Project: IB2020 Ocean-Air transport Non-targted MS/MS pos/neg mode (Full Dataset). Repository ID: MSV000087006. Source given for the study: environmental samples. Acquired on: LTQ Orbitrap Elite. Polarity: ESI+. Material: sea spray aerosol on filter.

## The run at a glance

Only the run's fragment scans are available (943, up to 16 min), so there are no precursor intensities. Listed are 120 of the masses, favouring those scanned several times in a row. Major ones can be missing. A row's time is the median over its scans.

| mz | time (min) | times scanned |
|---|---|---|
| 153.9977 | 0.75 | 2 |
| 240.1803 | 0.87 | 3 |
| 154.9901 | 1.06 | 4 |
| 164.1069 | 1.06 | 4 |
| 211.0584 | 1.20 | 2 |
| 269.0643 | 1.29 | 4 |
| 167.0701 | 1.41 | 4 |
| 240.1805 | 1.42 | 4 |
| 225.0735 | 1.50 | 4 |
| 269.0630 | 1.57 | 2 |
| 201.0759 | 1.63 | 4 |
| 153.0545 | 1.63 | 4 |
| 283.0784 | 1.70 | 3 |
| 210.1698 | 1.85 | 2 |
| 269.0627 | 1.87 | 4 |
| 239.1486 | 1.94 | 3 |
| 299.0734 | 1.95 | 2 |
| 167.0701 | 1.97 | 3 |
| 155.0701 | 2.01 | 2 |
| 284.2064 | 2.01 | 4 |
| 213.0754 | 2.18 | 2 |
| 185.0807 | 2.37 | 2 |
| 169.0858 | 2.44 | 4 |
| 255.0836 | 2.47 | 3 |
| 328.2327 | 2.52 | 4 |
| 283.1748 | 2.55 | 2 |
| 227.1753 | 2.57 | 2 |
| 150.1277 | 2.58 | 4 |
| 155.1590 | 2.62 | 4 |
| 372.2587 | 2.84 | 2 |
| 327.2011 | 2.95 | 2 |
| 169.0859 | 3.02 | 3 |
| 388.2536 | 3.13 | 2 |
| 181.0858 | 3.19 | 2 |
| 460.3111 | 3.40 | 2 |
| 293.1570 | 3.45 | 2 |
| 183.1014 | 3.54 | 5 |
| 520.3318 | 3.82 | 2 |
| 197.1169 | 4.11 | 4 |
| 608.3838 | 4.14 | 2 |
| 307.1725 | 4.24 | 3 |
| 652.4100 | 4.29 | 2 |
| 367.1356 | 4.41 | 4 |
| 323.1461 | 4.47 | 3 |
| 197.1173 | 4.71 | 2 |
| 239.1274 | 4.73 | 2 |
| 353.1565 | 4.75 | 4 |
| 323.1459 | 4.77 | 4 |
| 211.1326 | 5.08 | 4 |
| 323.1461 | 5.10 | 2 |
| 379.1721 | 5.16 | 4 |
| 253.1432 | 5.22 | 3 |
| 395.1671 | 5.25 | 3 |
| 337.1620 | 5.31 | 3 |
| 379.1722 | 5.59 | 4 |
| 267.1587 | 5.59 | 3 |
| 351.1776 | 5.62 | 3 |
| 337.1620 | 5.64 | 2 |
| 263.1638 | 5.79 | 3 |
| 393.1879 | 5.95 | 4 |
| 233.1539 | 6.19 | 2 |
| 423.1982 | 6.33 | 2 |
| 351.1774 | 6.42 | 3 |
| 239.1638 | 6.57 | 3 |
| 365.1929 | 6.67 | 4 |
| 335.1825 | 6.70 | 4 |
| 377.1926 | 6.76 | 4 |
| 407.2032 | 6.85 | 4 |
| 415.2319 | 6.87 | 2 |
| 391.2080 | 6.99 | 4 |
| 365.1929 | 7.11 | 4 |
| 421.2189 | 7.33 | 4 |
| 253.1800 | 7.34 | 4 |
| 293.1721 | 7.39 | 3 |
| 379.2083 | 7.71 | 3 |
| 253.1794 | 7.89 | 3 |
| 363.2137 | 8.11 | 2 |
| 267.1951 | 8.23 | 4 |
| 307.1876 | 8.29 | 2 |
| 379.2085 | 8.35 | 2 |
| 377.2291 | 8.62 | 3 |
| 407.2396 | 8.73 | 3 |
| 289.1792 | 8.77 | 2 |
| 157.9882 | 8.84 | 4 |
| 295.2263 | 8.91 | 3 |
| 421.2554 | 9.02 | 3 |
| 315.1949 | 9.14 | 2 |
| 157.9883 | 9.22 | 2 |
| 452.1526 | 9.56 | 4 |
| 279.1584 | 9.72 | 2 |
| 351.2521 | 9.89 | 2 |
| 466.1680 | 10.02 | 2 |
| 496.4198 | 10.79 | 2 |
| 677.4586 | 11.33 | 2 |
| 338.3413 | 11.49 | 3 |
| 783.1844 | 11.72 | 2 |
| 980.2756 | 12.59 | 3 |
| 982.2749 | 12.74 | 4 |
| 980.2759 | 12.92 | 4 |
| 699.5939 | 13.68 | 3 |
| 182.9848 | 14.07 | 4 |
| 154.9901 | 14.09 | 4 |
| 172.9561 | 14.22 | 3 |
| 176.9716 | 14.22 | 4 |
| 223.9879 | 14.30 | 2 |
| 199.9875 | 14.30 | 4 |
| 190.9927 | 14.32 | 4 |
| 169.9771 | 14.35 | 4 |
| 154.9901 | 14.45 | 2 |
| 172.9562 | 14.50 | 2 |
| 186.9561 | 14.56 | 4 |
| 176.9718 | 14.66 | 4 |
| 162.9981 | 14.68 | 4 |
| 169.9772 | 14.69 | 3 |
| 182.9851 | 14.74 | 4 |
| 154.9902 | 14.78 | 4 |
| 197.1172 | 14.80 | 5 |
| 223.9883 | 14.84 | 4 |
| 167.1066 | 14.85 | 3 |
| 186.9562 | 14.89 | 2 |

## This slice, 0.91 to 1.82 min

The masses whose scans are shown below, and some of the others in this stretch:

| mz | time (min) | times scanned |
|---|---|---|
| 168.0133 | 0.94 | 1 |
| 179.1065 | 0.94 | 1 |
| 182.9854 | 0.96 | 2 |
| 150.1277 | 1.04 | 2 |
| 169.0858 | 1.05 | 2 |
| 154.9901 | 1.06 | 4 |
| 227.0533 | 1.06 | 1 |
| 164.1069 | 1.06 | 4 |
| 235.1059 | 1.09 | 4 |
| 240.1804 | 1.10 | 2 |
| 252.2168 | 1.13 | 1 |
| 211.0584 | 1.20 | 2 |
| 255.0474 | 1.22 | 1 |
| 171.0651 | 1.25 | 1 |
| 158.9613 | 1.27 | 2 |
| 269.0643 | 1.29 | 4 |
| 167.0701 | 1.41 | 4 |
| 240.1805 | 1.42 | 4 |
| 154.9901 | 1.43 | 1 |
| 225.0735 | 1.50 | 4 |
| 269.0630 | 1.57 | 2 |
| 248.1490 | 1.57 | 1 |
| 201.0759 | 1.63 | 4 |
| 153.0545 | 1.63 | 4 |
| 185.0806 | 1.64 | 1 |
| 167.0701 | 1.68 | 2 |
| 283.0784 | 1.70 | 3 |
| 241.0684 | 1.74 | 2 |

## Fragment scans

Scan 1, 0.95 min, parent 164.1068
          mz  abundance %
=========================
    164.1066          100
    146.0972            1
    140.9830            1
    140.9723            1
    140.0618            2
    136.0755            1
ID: Likely formula C10H13NO ([M+H]+, ion C10H14NO+).

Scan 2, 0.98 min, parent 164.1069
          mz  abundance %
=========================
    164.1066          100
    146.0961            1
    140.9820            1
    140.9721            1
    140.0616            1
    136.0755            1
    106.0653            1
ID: Likely formula C10H13NO ([M+H]+, ion C10H14NO+).

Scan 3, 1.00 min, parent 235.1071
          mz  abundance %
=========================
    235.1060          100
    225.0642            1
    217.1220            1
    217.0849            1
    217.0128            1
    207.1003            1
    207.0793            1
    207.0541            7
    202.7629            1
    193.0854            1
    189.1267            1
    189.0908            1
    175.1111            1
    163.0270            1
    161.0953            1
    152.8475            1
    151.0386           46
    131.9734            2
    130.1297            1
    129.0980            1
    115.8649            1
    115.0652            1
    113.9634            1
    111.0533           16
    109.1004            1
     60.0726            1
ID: Likely formula C12H14N2O3 ([M+H]+, ion C12H15N2O3+). This scan alone may not settle the call.
Peak assignments:
- m/z 235.1060 C12H15N2O3+ (precursor)
- m/z 151.0386 C8H7O3+ (loss of C4H8N2)

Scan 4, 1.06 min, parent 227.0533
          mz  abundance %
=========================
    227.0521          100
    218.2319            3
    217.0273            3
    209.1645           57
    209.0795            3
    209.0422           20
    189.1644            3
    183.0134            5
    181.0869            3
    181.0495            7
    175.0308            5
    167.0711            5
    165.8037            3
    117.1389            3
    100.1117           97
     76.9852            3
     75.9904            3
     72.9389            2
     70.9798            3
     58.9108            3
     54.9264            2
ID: Losses from the precursor: H2O to 209.0422. No formula scored well. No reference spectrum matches.

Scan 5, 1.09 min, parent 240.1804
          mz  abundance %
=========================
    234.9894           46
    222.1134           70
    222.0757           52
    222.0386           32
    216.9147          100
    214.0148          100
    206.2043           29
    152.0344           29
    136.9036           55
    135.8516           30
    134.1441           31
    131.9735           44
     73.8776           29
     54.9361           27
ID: Best ion formula, uncertain: C10H26NO5+. This scan alone may not settle the call.

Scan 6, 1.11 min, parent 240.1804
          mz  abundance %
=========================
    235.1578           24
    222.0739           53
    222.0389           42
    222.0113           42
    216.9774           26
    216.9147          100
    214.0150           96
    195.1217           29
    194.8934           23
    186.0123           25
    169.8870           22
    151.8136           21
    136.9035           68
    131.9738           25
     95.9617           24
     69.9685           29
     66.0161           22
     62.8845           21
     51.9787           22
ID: Best ion formula, uncertain: C10H26NO5+. This scan alone may not settle the call.

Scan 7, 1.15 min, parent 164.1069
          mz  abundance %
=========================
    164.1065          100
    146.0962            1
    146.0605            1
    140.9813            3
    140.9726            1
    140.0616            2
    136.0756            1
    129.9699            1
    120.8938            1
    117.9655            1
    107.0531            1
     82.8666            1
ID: Likely formula C10H13NO ([M+H]+, ion C10H14NO+).

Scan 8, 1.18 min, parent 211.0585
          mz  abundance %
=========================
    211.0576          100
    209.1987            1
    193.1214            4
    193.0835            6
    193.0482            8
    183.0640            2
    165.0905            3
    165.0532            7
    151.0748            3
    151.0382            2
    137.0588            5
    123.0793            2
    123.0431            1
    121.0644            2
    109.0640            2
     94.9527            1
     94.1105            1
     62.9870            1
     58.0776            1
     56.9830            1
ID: Losses from the precursor: H2O to 193.0482, CO to 183.0640, CH2O2 to 165.0532, C2H2O3 to 137.0588. Fragments with one fitting formula: 151.0748 C9H11O2+, 151.0382 C8H7O3+, 121.0644 C8H9O+, 109.0640 C7H9O+. No formula scored well. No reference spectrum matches.

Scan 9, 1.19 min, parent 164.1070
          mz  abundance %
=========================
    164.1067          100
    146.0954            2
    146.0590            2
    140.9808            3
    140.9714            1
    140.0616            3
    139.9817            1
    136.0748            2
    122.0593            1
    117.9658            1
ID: Likely formula C10H13NO ([M+H]+, ion C10H14NO+).

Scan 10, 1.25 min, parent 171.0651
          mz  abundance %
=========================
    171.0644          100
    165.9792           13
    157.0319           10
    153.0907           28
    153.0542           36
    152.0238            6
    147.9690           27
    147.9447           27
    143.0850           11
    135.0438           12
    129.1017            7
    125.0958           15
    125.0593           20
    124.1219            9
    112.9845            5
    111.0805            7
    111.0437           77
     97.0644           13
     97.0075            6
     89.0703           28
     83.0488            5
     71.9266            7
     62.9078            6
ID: Likely formula C8H10O4 ([M+H]+, ion C8H11O4+).

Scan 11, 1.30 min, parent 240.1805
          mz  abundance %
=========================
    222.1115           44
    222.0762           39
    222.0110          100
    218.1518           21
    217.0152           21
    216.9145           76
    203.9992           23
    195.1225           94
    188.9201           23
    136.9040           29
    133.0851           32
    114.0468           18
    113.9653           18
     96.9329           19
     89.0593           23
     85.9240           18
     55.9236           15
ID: Best ion formula, uncertain: C10H26NO5+. This scan alone may not settle the call.

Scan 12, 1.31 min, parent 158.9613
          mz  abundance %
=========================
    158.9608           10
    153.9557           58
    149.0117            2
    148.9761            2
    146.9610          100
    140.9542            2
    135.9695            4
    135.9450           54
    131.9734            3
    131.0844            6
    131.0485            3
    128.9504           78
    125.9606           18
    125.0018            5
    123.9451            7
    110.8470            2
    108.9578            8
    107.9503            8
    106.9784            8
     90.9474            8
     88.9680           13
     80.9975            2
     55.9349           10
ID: Reads as salt cluster ion.

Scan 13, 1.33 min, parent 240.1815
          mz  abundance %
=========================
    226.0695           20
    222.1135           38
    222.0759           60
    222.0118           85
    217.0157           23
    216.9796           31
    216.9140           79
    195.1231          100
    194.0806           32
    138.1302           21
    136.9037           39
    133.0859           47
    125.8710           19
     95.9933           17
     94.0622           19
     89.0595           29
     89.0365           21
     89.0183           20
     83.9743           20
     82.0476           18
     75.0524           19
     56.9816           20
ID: Losses from the precursor: C2H7N to 195.1231. No formula scored well. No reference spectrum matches.

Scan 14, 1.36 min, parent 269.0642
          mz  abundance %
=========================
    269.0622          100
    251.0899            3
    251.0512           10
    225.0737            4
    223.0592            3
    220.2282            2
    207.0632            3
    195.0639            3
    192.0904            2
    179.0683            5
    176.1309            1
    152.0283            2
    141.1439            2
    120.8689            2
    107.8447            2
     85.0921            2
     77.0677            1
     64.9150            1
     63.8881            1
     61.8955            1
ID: Losses from the precursor: CO2 to 225.0737, CH2O2 to 223.0592, C2H2O3 to 195.0639. No formula scored well. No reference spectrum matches.

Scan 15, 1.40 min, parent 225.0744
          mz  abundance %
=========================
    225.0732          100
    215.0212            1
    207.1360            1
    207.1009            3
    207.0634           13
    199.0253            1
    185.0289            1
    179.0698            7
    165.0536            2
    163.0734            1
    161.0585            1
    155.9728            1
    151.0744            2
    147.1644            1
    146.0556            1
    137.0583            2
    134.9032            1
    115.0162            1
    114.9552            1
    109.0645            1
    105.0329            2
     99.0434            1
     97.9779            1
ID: Losses from the precursor: H2O to 207.0634, CH2O2 to 179.0698, C2H4O2 to 165.0536, C2H2O3 to 151.0744. Fragments with one fitting formula: 109.0645 C7H9O+, 105.0329 C7H5O+, 99.0434 C5H7O2+. No formula scored well. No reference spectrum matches.

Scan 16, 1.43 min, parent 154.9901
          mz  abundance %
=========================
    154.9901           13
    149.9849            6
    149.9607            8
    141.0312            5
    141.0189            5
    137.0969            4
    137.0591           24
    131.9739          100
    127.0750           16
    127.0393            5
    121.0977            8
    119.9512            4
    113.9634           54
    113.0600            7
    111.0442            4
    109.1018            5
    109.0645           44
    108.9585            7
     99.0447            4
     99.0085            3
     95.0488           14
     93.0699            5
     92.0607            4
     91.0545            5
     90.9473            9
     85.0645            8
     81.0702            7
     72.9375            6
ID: Probably not a sample metabolite as such: iron adduct ion, FeC4H7N2O+.

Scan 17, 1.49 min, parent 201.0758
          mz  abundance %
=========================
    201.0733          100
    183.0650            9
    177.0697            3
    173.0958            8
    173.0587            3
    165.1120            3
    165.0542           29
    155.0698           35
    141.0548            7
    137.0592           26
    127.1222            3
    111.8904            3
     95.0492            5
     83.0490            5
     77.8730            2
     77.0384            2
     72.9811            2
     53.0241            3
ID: Losses from the precursor: H2O to 183.0650, 2 H2O to 165.0542, CH2O2 to 155.0698, CH2O2 + H2O to 137.0592. Ranked ion formulas (unconfirmed): C9H13O5+ 0.91. If right, neutral C9H12O5, [M+H]+. If C9H13O5+: assigned product ions: 183.0650 C9H11O4+, 165.0542 C9H9O3+, 155.0698 C8H11O3+, 141.0548 C7H9O3+, 137.0592 C8H9O2+, 95.0492 C6H7O+, 83.0490 C5H7O+, 77.0384 C6H5+. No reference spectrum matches.

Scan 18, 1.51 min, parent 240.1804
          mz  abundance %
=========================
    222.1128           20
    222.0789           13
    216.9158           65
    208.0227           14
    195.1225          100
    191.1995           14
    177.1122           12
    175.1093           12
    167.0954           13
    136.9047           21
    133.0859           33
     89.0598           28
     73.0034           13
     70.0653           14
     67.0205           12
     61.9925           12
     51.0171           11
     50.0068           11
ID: The ion is C10H26NO5+. This scan alone may not settle the call.

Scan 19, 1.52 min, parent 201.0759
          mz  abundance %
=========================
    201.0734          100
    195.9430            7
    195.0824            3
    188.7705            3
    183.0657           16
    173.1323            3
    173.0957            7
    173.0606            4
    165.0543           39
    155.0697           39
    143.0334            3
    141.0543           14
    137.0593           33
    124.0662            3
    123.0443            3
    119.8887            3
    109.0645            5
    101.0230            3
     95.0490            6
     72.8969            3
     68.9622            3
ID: Losses from the precursor: H2O to 183.0657, 2 H2O to 165.0543, CH2O2 to 155.0697, CH2O2 + H2O to 137.0593. Ranked ion formulas (unconfirmed): C9H13O5+ 0.85. If right, neutral C9H12O5, [M+H]+. If C9H13O5+: peaks explained: 165.0543 C9H9O3+, 155.0697 C8H11O3+, 143.0334 C6H7O4+, 141.0543 C7H9O3+, 137.0593 C8H9O2+, 123.0443 C7H7O2+, 109.0645 C7H9O+, 101.0230 C4H5O3+, 95.0490 C6H7O+. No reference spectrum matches.

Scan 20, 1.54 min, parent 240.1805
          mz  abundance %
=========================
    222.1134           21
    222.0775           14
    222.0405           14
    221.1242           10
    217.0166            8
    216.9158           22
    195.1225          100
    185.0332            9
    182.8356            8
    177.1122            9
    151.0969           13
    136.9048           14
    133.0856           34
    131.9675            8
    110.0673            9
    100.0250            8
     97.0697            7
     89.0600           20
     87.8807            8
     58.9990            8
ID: Likely formula C10H22O5 ([M+NH4]+, ion C10H26NO5+). Likely class: Organooxygen compounds. This scan alone may not settle the call.
Ranked candidates for C10H22O5 [M+NH4]+:
- 39% 3,6,9,12-Tetraoxatetradecan-1-ol, CCOCCOCCOCCOCCO
- 61% not listed
Peak assignments:
- m/z 195.1225 C8H19O5+ (loss of C2H7N)
- m/z 177.1122 C8H17O4+
- m/z 151.0969 C6H15O4+ (loss of C4H11NO)
- m/z 89.0600 C4H9O2+

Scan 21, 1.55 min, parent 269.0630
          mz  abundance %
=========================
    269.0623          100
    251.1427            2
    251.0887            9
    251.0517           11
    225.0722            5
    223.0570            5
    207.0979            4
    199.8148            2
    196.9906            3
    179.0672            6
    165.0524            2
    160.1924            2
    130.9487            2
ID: Likely formula C10H14O7 ([M+Na]+, ion C10H14NaO7+).
Peak assignments:
- m/z 269.0623 C10H14NaO7+ (precursor)
- m/z 251.0517 C10H12NaO6+ (loss of H2O)
- m/z 225.0722 C9H14NaO5+ (loss of CO2)
- m/z 223.0570 C9H12NaO5+ (loss of CH2O2)
- m/z 179.0672 C8H12NaO3+ (loss of C2H2O4)
- m/z 165.0524 C7H10NaO3+ (loss of C3H4O4)

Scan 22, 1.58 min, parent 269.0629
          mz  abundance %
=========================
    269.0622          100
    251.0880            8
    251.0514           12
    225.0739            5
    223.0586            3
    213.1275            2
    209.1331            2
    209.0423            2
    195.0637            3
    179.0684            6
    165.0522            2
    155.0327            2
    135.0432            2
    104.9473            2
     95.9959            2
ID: The ion is C10H14NaO7+. This scan alone may not settle the call.

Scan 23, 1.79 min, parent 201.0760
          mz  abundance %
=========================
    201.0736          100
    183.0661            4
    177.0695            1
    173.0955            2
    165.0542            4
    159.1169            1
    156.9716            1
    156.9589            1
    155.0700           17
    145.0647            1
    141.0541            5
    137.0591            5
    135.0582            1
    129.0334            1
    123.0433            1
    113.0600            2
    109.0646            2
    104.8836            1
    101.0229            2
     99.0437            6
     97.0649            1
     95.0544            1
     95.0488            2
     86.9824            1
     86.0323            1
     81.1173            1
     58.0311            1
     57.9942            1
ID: Losses from the precursor: H2O to 183.0661, CH2O2 to 155.0700, C2H4O2 to 141.0541, CH2O2 + H2O to 137.0591. Fragments with one fitting formula: 155.0700 C8H11O3+, 141.0541 C7H9O3+, 123.0433 C7H7O2+, 109.0646 C7H9O+, 101.0229 C4H5O3+, 99.0437 C5H7O2+, 97.0649 C6H9O+, 95.0488 C6H7O+. No formula scored well. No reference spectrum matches.

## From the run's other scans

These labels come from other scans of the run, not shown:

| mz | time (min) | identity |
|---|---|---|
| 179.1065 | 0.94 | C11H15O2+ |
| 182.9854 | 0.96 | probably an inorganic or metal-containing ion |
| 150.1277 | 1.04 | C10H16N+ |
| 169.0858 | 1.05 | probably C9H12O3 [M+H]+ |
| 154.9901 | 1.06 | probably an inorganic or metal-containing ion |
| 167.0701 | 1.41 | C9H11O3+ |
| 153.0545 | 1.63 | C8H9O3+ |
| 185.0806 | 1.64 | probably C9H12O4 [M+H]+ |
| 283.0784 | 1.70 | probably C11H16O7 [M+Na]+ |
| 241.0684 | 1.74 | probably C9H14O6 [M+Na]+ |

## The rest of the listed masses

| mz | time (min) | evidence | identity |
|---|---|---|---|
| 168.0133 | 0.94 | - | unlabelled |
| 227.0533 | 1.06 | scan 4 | unlabelled |
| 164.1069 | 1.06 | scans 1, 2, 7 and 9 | probably C10H13NO [M+H]+ |
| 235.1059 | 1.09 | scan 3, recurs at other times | probably C12H14N2O3 [M+H]+ (perhaps background, or a peak's tail) |
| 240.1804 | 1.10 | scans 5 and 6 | tentatively C10H26NO5+ |
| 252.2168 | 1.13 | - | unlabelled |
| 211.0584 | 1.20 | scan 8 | unlabelled |
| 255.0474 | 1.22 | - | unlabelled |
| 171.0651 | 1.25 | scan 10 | probably C8H10O4 [M+H]+ |
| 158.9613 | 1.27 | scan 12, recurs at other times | probably a salt cluster ion (perhaps background, or a peak's tail) |
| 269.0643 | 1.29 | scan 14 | unlabelled |
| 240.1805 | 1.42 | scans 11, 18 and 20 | probably C10H22O5 [M+NH4]+ |
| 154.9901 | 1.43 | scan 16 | probably an iron adduct ion |
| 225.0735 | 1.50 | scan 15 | unlabelled |
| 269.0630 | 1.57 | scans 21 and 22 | probably C10H14O7 [M+Na]+ |
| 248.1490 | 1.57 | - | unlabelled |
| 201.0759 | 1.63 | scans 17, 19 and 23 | unlabelled |
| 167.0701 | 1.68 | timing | probably [M+H-H2O]+ of the molecule that gives 185.0806 (C9H12O4) |

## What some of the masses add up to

- At 1.64 min, 2 masses probably come from one molecule, C9H12O4: 185.0806 [M+H]+ and 167.0701 [M+H-H2O]+.